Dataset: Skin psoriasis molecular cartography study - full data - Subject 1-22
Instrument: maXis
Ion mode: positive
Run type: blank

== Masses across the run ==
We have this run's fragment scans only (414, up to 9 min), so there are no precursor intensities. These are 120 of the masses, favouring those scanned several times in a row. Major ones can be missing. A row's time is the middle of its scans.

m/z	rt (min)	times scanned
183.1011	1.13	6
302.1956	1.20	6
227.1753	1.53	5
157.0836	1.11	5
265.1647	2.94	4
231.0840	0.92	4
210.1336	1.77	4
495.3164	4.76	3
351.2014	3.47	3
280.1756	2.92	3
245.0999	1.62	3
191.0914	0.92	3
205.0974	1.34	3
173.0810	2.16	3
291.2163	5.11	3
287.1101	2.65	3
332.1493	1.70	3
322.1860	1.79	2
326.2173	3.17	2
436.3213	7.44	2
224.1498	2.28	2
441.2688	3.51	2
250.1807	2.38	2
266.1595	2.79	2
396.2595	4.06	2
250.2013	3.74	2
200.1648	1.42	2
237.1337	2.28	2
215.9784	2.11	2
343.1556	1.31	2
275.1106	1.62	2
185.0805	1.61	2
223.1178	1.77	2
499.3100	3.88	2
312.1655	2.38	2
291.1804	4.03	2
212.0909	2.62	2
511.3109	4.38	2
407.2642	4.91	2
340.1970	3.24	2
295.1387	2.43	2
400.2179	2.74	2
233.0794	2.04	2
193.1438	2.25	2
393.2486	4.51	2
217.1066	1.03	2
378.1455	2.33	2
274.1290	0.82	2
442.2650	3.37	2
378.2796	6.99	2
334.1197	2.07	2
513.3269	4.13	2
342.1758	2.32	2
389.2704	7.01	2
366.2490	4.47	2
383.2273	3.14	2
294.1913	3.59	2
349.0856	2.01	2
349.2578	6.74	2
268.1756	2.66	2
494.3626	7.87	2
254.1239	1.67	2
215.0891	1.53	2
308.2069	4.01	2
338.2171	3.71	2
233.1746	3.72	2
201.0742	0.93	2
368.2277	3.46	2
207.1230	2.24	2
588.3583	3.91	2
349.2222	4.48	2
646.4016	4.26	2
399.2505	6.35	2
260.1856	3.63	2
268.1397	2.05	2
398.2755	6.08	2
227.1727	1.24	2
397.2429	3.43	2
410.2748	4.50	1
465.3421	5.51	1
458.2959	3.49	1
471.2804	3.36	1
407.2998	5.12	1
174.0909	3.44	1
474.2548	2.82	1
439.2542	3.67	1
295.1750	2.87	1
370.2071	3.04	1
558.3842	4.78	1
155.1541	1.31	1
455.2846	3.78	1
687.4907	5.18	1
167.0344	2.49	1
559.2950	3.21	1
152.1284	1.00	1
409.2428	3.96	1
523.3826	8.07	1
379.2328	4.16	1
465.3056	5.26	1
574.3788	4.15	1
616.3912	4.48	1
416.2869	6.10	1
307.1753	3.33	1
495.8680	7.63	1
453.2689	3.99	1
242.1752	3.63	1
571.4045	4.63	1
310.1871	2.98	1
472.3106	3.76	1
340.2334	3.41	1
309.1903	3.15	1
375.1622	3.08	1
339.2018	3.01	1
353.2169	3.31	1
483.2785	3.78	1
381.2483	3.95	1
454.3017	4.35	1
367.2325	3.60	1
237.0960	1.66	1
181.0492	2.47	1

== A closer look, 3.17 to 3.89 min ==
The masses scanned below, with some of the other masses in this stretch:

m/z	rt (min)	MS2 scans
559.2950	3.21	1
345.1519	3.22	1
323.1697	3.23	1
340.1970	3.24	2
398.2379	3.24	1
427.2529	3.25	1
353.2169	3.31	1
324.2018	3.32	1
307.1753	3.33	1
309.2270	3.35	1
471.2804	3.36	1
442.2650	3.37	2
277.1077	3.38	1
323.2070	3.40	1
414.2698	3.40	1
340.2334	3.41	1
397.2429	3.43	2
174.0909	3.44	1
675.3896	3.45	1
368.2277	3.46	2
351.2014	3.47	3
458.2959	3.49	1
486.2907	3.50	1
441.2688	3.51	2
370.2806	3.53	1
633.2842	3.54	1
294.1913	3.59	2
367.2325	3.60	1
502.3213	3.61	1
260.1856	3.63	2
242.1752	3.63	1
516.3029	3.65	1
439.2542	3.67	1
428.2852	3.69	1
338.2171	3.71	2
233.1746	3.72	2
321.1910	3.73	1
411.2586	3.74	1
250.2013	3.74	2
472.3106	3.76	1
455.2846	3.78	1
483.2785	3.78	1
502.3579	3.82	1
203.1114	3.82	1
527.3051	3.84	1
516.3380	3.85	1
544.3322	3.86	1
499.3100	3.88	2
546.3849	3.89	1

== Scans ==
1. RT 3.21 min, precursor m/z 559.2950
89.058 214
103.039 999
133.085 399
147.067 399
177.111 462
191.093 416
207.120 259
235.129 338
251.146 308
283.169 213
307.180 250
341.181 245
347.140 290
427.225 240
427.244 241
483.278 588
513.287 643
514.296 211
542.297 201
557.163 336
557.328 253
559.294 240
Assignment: Precursor loses CH2O2 to 513.287. Fragments with one fitting formula: 103.039 C4H7O3+.

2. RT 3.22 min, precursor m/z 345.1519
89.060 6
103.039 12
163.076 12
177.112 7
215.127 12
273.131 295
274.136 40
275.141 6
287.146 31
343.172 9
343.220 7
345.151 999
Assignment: Ion C14H26NaO8+, likely [M+Na]+ of C14H26O8; structure open.
Assigned peaks: 163.076 C10H11O2+ | 215.127 C11H19O4+ | 287.146 C12H24NaO6+ loss of C2H2O2 | 345.151 C14H26NaO8+ (precursor)

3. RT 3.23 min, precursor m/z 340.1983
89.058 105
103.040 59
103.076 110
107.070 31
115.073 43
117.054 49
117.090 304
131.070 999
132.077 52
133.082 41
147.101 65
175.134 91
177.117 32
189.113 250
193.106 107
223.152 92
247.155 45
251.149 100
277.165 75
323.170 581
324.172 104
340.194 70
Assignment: Comes out with scan 2, and together they fit one molecule, C14H26O8, as [M+Na]+ there and [M+NH4]+ here. So this ion is probably C14H30NO8+.
Assigned peaks: 103.040 C4H7O3+ | 103.076 C5H11O2+ | 117.054 C5H9O3+ | 117.090 C6H13O2+ | 131.070 C6H11O3+ | 147.101 C7H15O3+ | 189.113 C9H17O4+ | 193.106 C8H17O5+ | 223.152 C10H23O5+ | 247.155 C12H23O5+ loss of C2H7NO3 | 251.149 C11H23O6+ loss of C3H7NO2 | 277.165 C13H25O6+ loss of CH5NO2 | 323.170 C14H27O8+ loss of NH3 | 340.194 C14H30NO8+ (precursor)

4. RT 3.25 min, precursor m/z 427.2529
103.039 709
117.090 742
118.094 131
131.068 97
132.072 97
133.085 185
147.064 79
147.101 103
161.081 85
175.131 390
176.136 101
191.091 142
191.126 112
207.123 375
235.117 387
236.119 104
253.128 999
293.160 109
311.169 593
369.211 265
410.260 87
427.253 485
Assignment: Ion C19H39O10+, likely [M+H]+ of C19H38O10; structure open.
Assigned peaks: 103.039 C4H7O3+ | 117.090 C6H13O2+ | 133.085 C6H13O3+ | 147.064 C6H11O4+ | 147.101 C7H15O3+ | 161.081 C7H13O4+ | 191.091 C8H15O5+ | 191.126 C9H19O4+ | 207.123 C9H19O5+ | 235.117 C10H19O6+ | 253.128 C10H21O7+ | 293.160 C13H25O7+ | 311.169 C13H27O8+ | 369.211 C16H33O9+ loss of C3H6O | 427.253 C19H39O10+ (precursor)

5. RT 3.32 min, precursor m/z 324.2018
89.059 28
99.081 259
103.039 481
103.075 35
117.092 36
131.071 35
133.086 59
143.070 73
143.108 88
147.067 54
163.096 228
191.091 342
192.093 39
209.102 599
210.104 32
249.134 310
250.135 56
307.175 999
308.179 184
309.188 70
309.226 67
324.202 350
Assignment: Ion C14H30NO7+, likely [M+NH4]+ of C14H26O7; structure open.
Assigned peaks: 99.081 C6H11O+ | 103.039 C4H7O3+ | 133.086 C6H13O3+ | 143.070 C7H11O3+ | 143.108 C8H15O2+ | 163.096 C7H15O4+ | 191.091 C8H15O5+ | 209.102 C8H17O6+ | 249.134 C11H21O6+ loss of C3H9NO | 307.175 C14H27O7+ loss of NH3 | 324.202 C14H30NO7+ (precursor)
Chance of each structure for C14H26O7 [M+NH4]+: C=CCOCC(C)OCCOCCOCCOCC(=O)O (in silico) 0.14 | something else 0.86

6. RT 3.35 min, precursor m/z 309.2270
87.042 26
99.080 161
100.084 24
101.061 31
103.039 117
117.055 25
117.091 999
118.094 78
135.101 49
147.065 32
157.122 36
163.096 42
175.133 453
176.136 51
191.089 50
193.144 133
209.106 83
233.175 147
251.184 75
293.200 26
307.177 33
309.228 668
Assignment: Ion C15H33O6+, likely [M+H]+ of C15H32O6; structure open. Class: Organooxygen compounds.
Assigned peaks: 99.080 C6H11O+ | 103.039 C4H7O3+ | 117.091 C6H13O2+ | 135.101 C6H15O3+ | 163.096 C7H15O4+ | 193.144 C9H21O4+ | 233.175 C12H25O4+ loss of C3H8O2 | 251.184 C12H27O5+ loss of C3H6O | 309.228 C15H33O6+ (precursor)
Chance of each structure for C15H32O6 [M+H]+: PPG (5), CC(O)COC(C)COC(C)COC(C)COC(C)CO 0.19 | OCCCOCCCOCCCOCCCOCCCO 0.10 | CC(O)COCC(C)OC(C)COCC(C)OC(C)CO 0.08 | CC(O)COC(C)COCC(C)OCC(C)OCC(C)O 0.05 | CC(O)COCC(C)OCC(C)OCC(C)OCC(C)O (in silico) 0.03 | something else 0.55

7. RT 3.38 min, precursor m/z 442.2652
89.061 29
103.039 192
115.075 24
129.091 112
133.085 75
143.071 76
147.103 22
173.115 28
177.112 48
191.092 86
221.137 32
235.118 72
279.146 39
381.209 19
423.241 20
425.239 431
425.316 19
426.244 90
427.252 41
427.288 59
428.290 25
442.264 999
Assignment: Precursor loses NH3 to 425.239. Formula candidates: C19H40NO10+ 0.74. Top candidate: [M+NH4]+ of C19H36O10. If C19H40NO10+: assigned product ions: 425.239 C19H37O10+, 381.209 C17H33O9+, 235.118 C10H19O6+, 221.137 C10H21O5+, 191.092 C8H15O5+, 177.112 C8H17O4+, 143.071 C7H11O3+, 133.085 C6H13O3+, 129.091 C7H13O2+, 115.075 C6H11O2+, 103.039 C4H7O3+, 89.061 C4H9O2+.

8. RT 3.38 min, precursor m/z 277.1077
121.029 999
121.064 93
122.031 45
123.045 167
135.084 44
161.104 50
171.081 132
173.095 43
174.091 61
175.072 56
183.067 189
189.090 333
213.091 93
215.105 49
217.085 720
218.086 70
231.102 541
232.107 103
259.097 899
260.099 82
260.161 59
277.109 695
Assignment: Ion C15H17O5+, likely [M+H]+ of C15H16O5; structure open.
Assigned peaks: 121.029 C7H5O2+ | 121.064 C8H9O+ | 123.045 C7H7O2+ | 171.081 C12H11O+ | 173.095 C12H13O+ | 189.090 C12H13O2+ loss of C3H4O3 | 213.091 C14H13O2+ loss of CH2O2 + H2O | 215.105 C14H15O2+ loss of CH2O3 | 217.085 C13H13O3+ loss of C2H4O2 | 231.102 C14H15O3+ loss of CH2O2 | 259.097 C15H15O4+ loss of H2O | 277.109 C15H17O5+ (precursor)

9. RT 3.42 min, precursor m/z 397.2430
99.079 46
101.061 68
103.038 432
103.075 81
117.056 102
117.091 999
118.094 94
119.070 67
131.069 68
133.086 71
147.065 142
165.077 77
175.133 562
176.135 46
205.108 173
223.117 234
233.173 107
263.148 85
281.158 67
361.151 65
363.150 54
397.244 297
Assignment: Ion C18H37O9+, likely [M+H]+ of C18H36O9; structure open.
Assigned peaks: 99.079 C6H11O+ | 101.061 C5H9O2+ | 103.038 C4H7O3+ | 103.075 C5H11O2+ | 117.091 C6H13O2+ | 119.070 C5H11O3+ | 131.069 C6H11O3+ | 133.086 C6H13O3+ | 147.065 C6H11O4+ | 205.108 C9H17O5+ | 223.117 C9H19O6+ | 233.173 C12H25O4+ | 263.148 C12H23O6+ | 281.158 C12H25O7+ | 397.244 C18H37O9+ (precursor)

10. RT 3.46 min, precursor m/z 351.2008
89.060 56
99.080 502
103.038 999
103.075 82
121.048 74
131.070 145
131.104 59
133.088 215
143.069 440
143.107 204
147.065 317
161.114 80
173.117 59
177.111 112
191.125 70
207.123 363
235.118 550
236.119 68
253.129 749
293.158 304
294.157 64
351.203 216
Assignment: The ion is C16H31O8+. Another ion of the same compound would help confirm this.
Assigned peaks: 89.060 C4H9O2+ | 99.080 C6H11O+ | 103.038 C4H7O3+ | 103.075 C5H11O2+ | 131.070 C6H11O3+ | 143.069 C7H11O3+ | 143.107 C8H15O2+ | 147.065 C6H11O4+ | 173.117 C9H17O3+ | 177.111 C8H17O4+ | 207.123 C9H19O5+ | 235.118 C10H19O6+ | 253.129 C10H21O7+ loss of C6H10O | 293.158 C13H25O7+ loss of C3H6O | 351.203 C16H31O8+ (precursor)

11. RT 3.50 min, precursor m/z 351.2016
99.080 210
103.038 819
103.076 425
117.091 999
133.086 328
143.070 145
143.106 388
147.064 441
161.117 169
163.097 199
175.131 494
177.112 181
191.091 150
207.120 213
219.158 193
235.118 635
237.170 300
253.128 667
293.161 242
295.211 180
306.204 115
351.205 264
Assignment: Ion formula probably C16H31O8+. Another ion of the same compound would help confirm this.
Assigned peaks: 99.080 C6H11O+ | 103.038 C4H7O3+ | 103.076 C5H11O2+ | 117.091 C6H13O2+ | 133.086 C6H13O3+ | 143.070 C7H11O3+ | 143.106 C8H15O2+ | 147.064 C6H11O4+ | 161.117 C8H17O3+ | 163.097 C7H15O4+ | 177.112 C8H17O4+ | 191.091 C8H15O5+ | 219.158 C11H23O4+ | 235.118 C10H19O6+ | 237.170 C11H25O5+ | 253.128 C10H21O7+ loss of C6H10O | 293.161 C13H25O7+ loss of C3H6O | 295.211 C14H31O6+ loss of C2O2

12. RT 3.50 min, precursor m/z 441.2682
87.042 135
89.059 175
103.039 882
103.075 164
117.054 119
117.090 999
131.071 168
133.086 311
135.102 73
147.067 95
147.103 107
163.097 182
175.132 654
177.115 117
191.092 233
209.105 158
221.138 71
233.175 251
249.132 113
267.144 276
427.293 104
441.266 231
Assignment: Ion C20H41O10+, likely [M+H]+ of C20H40O10; structure open.
Assigned peaks: 89.059 C4H9O2+ | 103.039 C4H7O3+ | 103.075 C5H11O2+ | 117.054 C5H9O3+ | 117.090 C6H13O2+ | 131.071 C6H11O3+ | 133.086 C6H13O3+ | 135.102 C6H15O3+ | 163.097 C7H15O4+ | 191.092 C8H15O5+ | 221.138 C10H21O5+ | 233.175 C12H25O4+ | 249.132 C11H21O6+ | 267.144 C11H23O7+ | 441.266 C20H41O10+ (precursor)

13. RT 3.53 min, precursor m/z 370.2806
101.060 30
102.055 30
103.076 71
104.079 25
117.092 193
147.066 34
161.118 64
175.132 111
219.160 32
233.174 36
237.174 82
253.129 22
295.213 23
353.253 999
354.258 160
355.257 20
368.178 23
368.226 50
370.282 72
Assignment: Level 4: C18H35N5O3 | [M+H]+.
Assigned peaks: 103.076 C5H11O2+ | 117.092 C6H13O2+ | 161.118 C8H17O3+ | 353.253 C18H33N4O3+ loss of NH3 | 370.282 C18H36N5O3+ (precursor)

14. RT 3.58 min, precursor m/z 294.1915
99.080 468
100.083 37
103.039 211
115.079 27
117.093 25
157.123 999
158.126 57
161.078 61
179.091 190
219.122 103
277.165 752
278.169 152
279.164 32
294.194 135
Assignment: Ion C13H28NO6+, likely [M+NH4]+ of C13H24O6; structure open.
Assigned peaks: 99.080 C6H11O+ | 103.039 C4H7O3+ | 157.123 C9H17O2+ | 179.091 C7H15O5+ | 219.122 C10H19O5+ loss of C3H9NO | 277.165 C13H25O6+ loss of NH3 | 294.194 C13H28NO6+ (precursor)

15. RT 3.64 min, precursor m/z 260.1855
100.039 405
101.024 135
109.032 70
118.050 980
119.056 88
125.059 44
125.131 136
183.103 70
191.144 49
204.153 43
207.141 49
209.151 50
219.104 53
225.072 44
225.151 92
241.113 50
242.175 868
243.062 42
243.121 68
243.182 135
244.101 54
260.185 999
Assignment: The ion is C13H26NO4+.
Assigned peaks: 100.039 C4H6NO2+ | 101.024 C4H5O3+ | 118.050 C4H8NO3+ | 125.059 C7H9O2+ | 125.131 C9H17+ | 183.103 C10H15O3+ | 242.175 C13H24NO3+ loss of H2O | 260.185 C13H26NO4+ (precursor)

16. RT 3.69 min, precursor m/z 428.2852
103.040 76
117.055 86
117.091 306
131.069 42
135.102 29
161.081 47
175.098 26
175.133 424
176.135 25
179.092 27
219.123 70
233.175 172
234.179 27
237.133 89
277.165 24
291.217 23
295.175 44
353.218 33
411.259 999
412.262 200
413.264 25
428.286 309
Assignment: Ion C19H42NO9+, likely [M+NH4]+ of C19H38O9; structure open.
Assigned peaks: 103.040 C4H7O3+ | 117.055 C5H9O3+ | 117.091 C6H13O2+ | 131.069 C6H11O3+ | 161.081 C7H13O4+ | 219.123 C10H19O5+ | 233.175 C12H25O4+ | 237.133 C10H21O6+ | 295.175 C13H27O7+ | 411.259 C19H39O9+ loss of NH3

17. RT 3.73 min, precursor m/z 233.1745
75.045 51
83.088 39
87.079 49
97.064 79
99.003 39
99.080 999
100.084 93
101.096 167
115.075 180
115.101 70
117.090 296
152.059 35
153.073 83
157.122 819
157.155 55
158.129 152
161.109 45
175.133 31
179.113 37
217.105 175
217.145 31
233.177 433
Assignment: The ion is C12H25O4+.
Assigned peaks: 75.045 C3H7O2+ | 87.079 C5H11O+ | 97.064 C6H9O+ | 99.080 C6H11O+ | 101.096 C6H13O+ | 115.075 C6H11O2+ | 117.090 C6H13O2+ | 157.122 C9H17O2+ loss of C3H8O2 | 233.177 C12H25O4+ (precursor)

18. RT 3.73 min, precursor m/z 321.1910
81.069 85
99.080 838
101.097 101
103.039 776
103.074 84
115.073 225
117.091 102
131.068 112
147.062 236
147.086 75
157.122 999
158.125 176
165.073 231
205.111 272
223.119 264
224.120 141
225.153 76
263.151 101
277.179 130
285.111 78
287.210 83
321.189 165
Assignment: The ion is C15H29O7+. Another ion of the same compound would help confirm this.
Assigned peaks: 81.069 C6H9+ | 99.080 C6H11O+ | 101.097 C6H13O+ | 103.039 C4H7O3+ | 117.091 C6H13O2+ | 157.122 C9H17O2+ | 223.119 C9H19O6+ loss of C6H10O | 263.151 C12H23O6+ loss of C3H6O | 321.189 C15H29O7+ (precursor)

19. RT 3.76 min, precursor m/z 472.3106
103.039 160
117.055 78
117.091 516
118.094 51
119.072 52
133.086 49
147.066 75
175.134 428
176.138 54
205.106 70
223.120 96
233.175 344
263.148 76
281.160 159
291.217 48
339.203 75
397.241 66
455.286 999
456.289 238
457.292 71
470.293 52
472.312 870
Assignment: Ion C21H46NO10+, likely [M+NH4]+ of C21H42O10; structure open.
Assigned peaks: 103.039 C4H7O3+ | 117.055 C5H9O3+ | 117.091 C6H13O2+ | 133.086 C6H13O3+ | 147.066 C6H11O4+ | 205.106 C9H17O5+ | 233.175 C12H25O4+ | 281.160 C12H25O7+ | 291.217 C15H31O5+ | 339.203 C15H31O8+ | 397.241 C18H37O9+ loss of C3H9NO | 455.286 C21H43O10+ loss of NH3 | 472.312 C21H46NO10+ (precursor)

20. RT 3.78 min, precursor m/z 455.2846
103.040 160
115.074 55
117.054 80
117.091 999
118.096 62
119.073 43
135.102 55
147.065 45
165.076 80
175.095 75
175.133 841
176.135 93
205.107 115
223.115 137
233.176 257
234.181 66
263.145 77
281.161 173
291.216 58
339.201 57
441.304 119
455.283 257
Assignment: Comes out with scan 19, and the two masses fit one molecule, C21H42O10, as [M+NH4]+ there and [M+H]+ here. That would make the ion C21H43O10+.
Assigned peaks: 103.040 C4H7O3+ | 115.074 C6H11O2+ | 117.054 C5H9O3+ | 117.091 C6H13O2+ | 135.102 C6H15O3+ | 147.065 C6H11O4+ | 165.076 C6H13O5+ | 175.095 C8H15O4+ | 205.107 C9H17O5+ | 233.176 C12H25O4+ | 281.161 C12H25O7+ | 291.216 C15H31O5+ | 339.201 C15H31O8+ | 455.283 C21H43O10+ (precursor)

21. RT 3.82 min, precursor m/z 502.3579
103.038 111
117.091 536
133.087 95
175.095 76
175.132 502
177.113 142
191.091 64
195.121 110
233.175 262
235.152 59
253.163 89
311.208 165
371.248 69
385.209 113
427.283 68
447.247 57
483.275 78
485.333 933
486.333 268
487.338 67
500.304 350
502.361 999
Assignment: Precursor loses NH3 to 485.333. Fragments with one fitting formula: 103.038 C4H7O3+. Formula candidates: C27H49N3NaO4+ 0.15.

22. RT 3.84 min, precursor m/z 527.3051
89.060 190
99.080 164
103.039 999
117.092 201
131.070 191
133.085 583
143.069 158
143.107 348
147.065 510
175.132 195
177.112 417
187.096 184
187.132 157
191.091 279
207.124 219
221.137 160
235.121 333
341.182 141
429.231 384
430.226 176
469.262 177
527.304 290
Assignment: Ion C24H47O12+, likely [M+H]+ of C24H46O12; structure open.
Assigned peaks: 89.060 C4H9O2+ | 99.080 C6H11O+ | 103.039 C4H7O3+ | 117.092 C6H13O2+ | 131.070 C6H11O3+ | 143.069 C7H11O3+ | 143.107 C8H15O2+ | 147.065 C6H11O4+ | 177.112 C8H17O4+ | 187.096 C9H15O4+ | 187.132 C10H19O3+ | 191.091 C8H15O5+ | 207.124 C9H19O5+ | 221.137 C10H21O5+ | 341.182 C14H29O9+ | 429.231 C18H37O11+ loss of C6H10O | 469.262 C21H41O11+ loss of C3H6O | 527.304 C24H47O12+ (precursor)

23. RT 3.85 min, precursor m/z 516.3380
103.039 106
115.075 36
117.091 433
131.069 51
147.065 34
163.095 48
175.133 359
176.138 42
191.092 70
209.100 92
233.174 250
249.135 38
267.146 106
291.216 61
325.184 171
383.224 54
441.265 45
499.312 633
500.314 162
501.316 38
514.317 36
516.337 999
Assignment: Ion C23H50NO11+, likely [M+NH4]+ of C23H46O11; structure open.
Assigned peaks: 103.039 C4H7O3+ | 115.075 C6H11O2+ | 117.091 C6H13O2+ | 131.069 C6H11O3+ | 147.065 C6H11O4+ | 163.095 C7H15O4+ | 191.092 C8H15O5+ | 233.174 C12H25O4+ | 249.135 C11H21O6+ | 291.216 C15H31O5+ | 325.184 C14H29O8+ | 499.312 C23H47O11+ loss of NH3 | 516.337 C23H50NO11+ (precursor)

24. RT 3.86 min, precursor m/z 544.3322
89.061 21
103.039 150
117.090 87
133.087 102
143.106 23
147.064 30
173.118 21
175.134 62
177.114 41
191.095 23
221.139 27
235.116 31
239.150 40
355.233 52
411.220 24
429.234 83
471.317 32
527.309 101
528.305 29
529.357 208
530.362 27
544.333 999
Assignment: Comes out with scan 22, and the two masses fit one molecule, C24H46O12, as [M+H]+ there and [M+NH4]+ here. That would make the ion C24H50NO12+.
Assigned peaks: 103.039 C4H7O3+ | 117.090 C6H13O2+ | 133.087 C6H13O3+ | 143.106 C8H15O2+ | 147.064 C6H11O4+ | 173.118 C9H17O3+ | 177.114 C11H15NO+• | 191.095 C11H13NO2+• | 221.139 C10H21O5+ | 235.116 C10H19O6+ | 239.150 C10H23O6+ | 355.233 C16H35O8+ | 411.220 C18H35O10+ | 429.234 C18H37O11+ | 471.317 C22H47O10+ loss of C2H3NO2 | 527.309 C24H47O12+ loss of NH3 | 544.333 C24H50NO12+ (precursor)

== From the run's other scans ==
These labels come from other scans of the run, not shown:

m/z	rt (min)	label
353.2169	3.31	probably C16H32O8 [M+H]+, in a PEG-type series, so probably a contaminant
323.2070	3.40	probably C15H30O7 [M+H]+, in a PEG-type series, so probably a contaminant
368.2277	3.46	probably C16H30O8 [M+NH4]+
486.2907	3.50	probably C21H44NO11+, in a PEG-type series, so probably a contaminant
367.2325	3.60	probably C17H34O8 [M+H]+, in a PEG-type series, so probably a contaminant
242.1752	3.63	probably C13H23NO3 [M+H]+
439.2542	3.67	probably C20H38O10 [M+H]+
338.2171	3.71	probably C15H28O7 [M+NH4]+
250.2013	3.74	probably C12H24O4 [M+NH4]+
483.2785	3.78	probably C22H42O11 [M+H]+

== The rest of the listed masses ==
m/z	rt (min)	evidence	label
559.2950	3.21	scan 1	not assigned
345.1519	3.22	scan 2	probably C14H26O8 [M+Na]+
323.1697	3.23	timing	probably [M+H]+ of the molecule that gives 345.1519 (C14H26O8)
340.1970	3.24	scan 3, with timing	probably [M+NH4]+ of the molecule that gives 345.1519 (C14H26O8)
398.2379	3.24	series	probably a PEG-type polymer or detergent, one of a series with steps of C2H4O
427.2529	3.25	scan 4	probably C19H38O10 [M+H]+, in a PEG-type series, so probably a contaminant
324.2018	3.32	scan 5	probably C14H26O7 [M+NH4]+
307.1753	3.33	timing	probably [M+H]+ of the molecule that gives 324.2018 (C14H26O7)
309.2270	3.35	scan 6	probably C15H32O6 [M+H]+
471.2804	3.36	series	probably a PEG-type polymer or detergent, one of a series with steps of C2H4O
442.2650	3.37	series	probably a PEG-type polymer or detergent, one of a series with steps of C2H4O
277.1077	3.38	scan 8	probably C15H16O5 [M+H]+
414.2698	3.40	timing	probably [M+NH4]+ of the molecule that gives 397.2429 (C18H36O9), in a PEG-type series, so probably a contaminant
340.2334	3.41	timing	probably [M+NH4]+ of the molecule that gives 323.2070 (C15H30O7), in a PEG-type series, so probably a contaminant
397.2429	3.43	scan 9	probably C18H36O9 [M+H]+, in a PEG-type series, so probably a contaminant
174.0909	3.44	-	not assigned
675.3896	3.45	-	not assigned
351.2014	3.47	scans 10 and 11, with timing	probably [M+H]+ of the molecule that gives 368.2277 (C16H30O8)
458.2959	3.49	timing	probably [M+NH4]+ of the molecule that gives 441.2688 (C20H40O10), in a PEG-type series, so probably a contaminant
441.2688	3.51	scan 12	probably C20H40O10 [M+H]+, in a PEG-type series, so probably a contaminant
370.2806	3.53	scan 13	probably C18H35N5O3 [M+H]+
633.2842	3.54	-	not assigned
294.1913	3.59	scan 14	probably C13H24O6 [M+NH4]+
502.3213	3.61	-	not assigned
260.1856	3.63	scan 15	C13H26NO4+
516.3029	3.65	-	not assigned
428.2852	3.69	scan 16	probably C19H38O9 [M+NH4]+
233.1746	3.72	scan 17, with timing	probably [M+H]+ of the molecule that gives 250.2013 (C12H24O4)
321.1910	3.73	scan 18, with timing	probably [M+H]+ of the molecule that gives 338.2171 (C15H28O7)
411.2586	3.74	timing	probably [M+H]+ of the molecule that gives 428.2852 (C19H38O9)
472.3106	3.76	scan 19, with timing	probably [M+NH4]+ of the molecule that gives 455.2846 (C21H42O10), in a PEG-type series, so probably a contaminant
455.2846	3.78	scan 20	probably C21H42O10 [M+H]+, in a PEG-type series, so probably a contaminant
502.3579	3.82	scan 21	not assigned
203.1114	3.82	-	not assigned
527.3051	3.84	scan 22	probably C24H46O12 [M+H]+
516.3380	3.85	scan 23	probably C23H46O11 [M+NH4]+
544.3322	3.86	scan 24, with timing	probably [M+NH4]+ of the molecule that gives 527.3051 (C24H46O12)
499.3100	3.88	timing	probably [M+H]+ of the molecule that gives 516.3380 (C23H46O11)
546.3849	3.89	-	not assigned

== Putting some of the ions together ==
- At 3.22 min, 3 masses probably come from one molecule, C14H26O8: 345.1519 [M+Na]+, 323.1697 [M+H]+ and 340.1970 [M+NH4]+.
- At 3.32 min, 2 masses probably come from one molecule, C14H26O7: 324.2018 [M+NH4]+ and 307.1753 [M+H]+.
- At 3.40 min, 2 masses probably come from one molecule, C15H30O7, in a PEG-type series, so probably a contaminant: 323.2070 [M+H]+ and 340.2334 [M+NH4]+.
- At 3.43 min, 2 masses probably come from one molecule, C18H36O9, in a PEG-type series, so probably a contaminant: 397.2429 [M+H]+ and 414.2698 [M+NH4]+.
- At 3.46 min, 2 masses probably come from one molecule, C16H30O8: 368.2277 [M+NH4]+ and 351.2014 [M+H]+.
- At 3.51 min, 2 masses probably come from one molecule, C20H40O10, in a PEG-type series, so probably a contaminant: 441.2688 [M+H]+ and 458.2959 [M+NH4]+.
- At 3.69 min, 2 masses probably come from one molecule, C19H38O9: 428.2852 [M+NH4]+ and 411.2586 [M+H]+.
- At 3.71 min, 2 masses probably come from one molecule, C15H28O7: 338.2171 [M+NH4]+ and 321.1910 [M+H]+.
- At 3.74 min, 2 masses probably come from one molecule, C12H24O4: 250.2013 [M+NH4]+ and 233.1746 [M+H]+.
- At 3.78 min, 2 masses probably come from one molecule, C21H42O10, in a PEG-type series, so probably a contaminant: 455.2846 [M+H]+ and 472.3106 [M+NH4]+.
- At 3.84 min, 2 masses probably come from one molecule, C24H46O12: 527.3051 [M+H]+ and 544.3322 [M+NH4]+.
- At 3.85 min, 2 masses probably come from one molecule, C23H46O11: 516.3380 [M+NH4]+ and 499.3100 [M+H]+.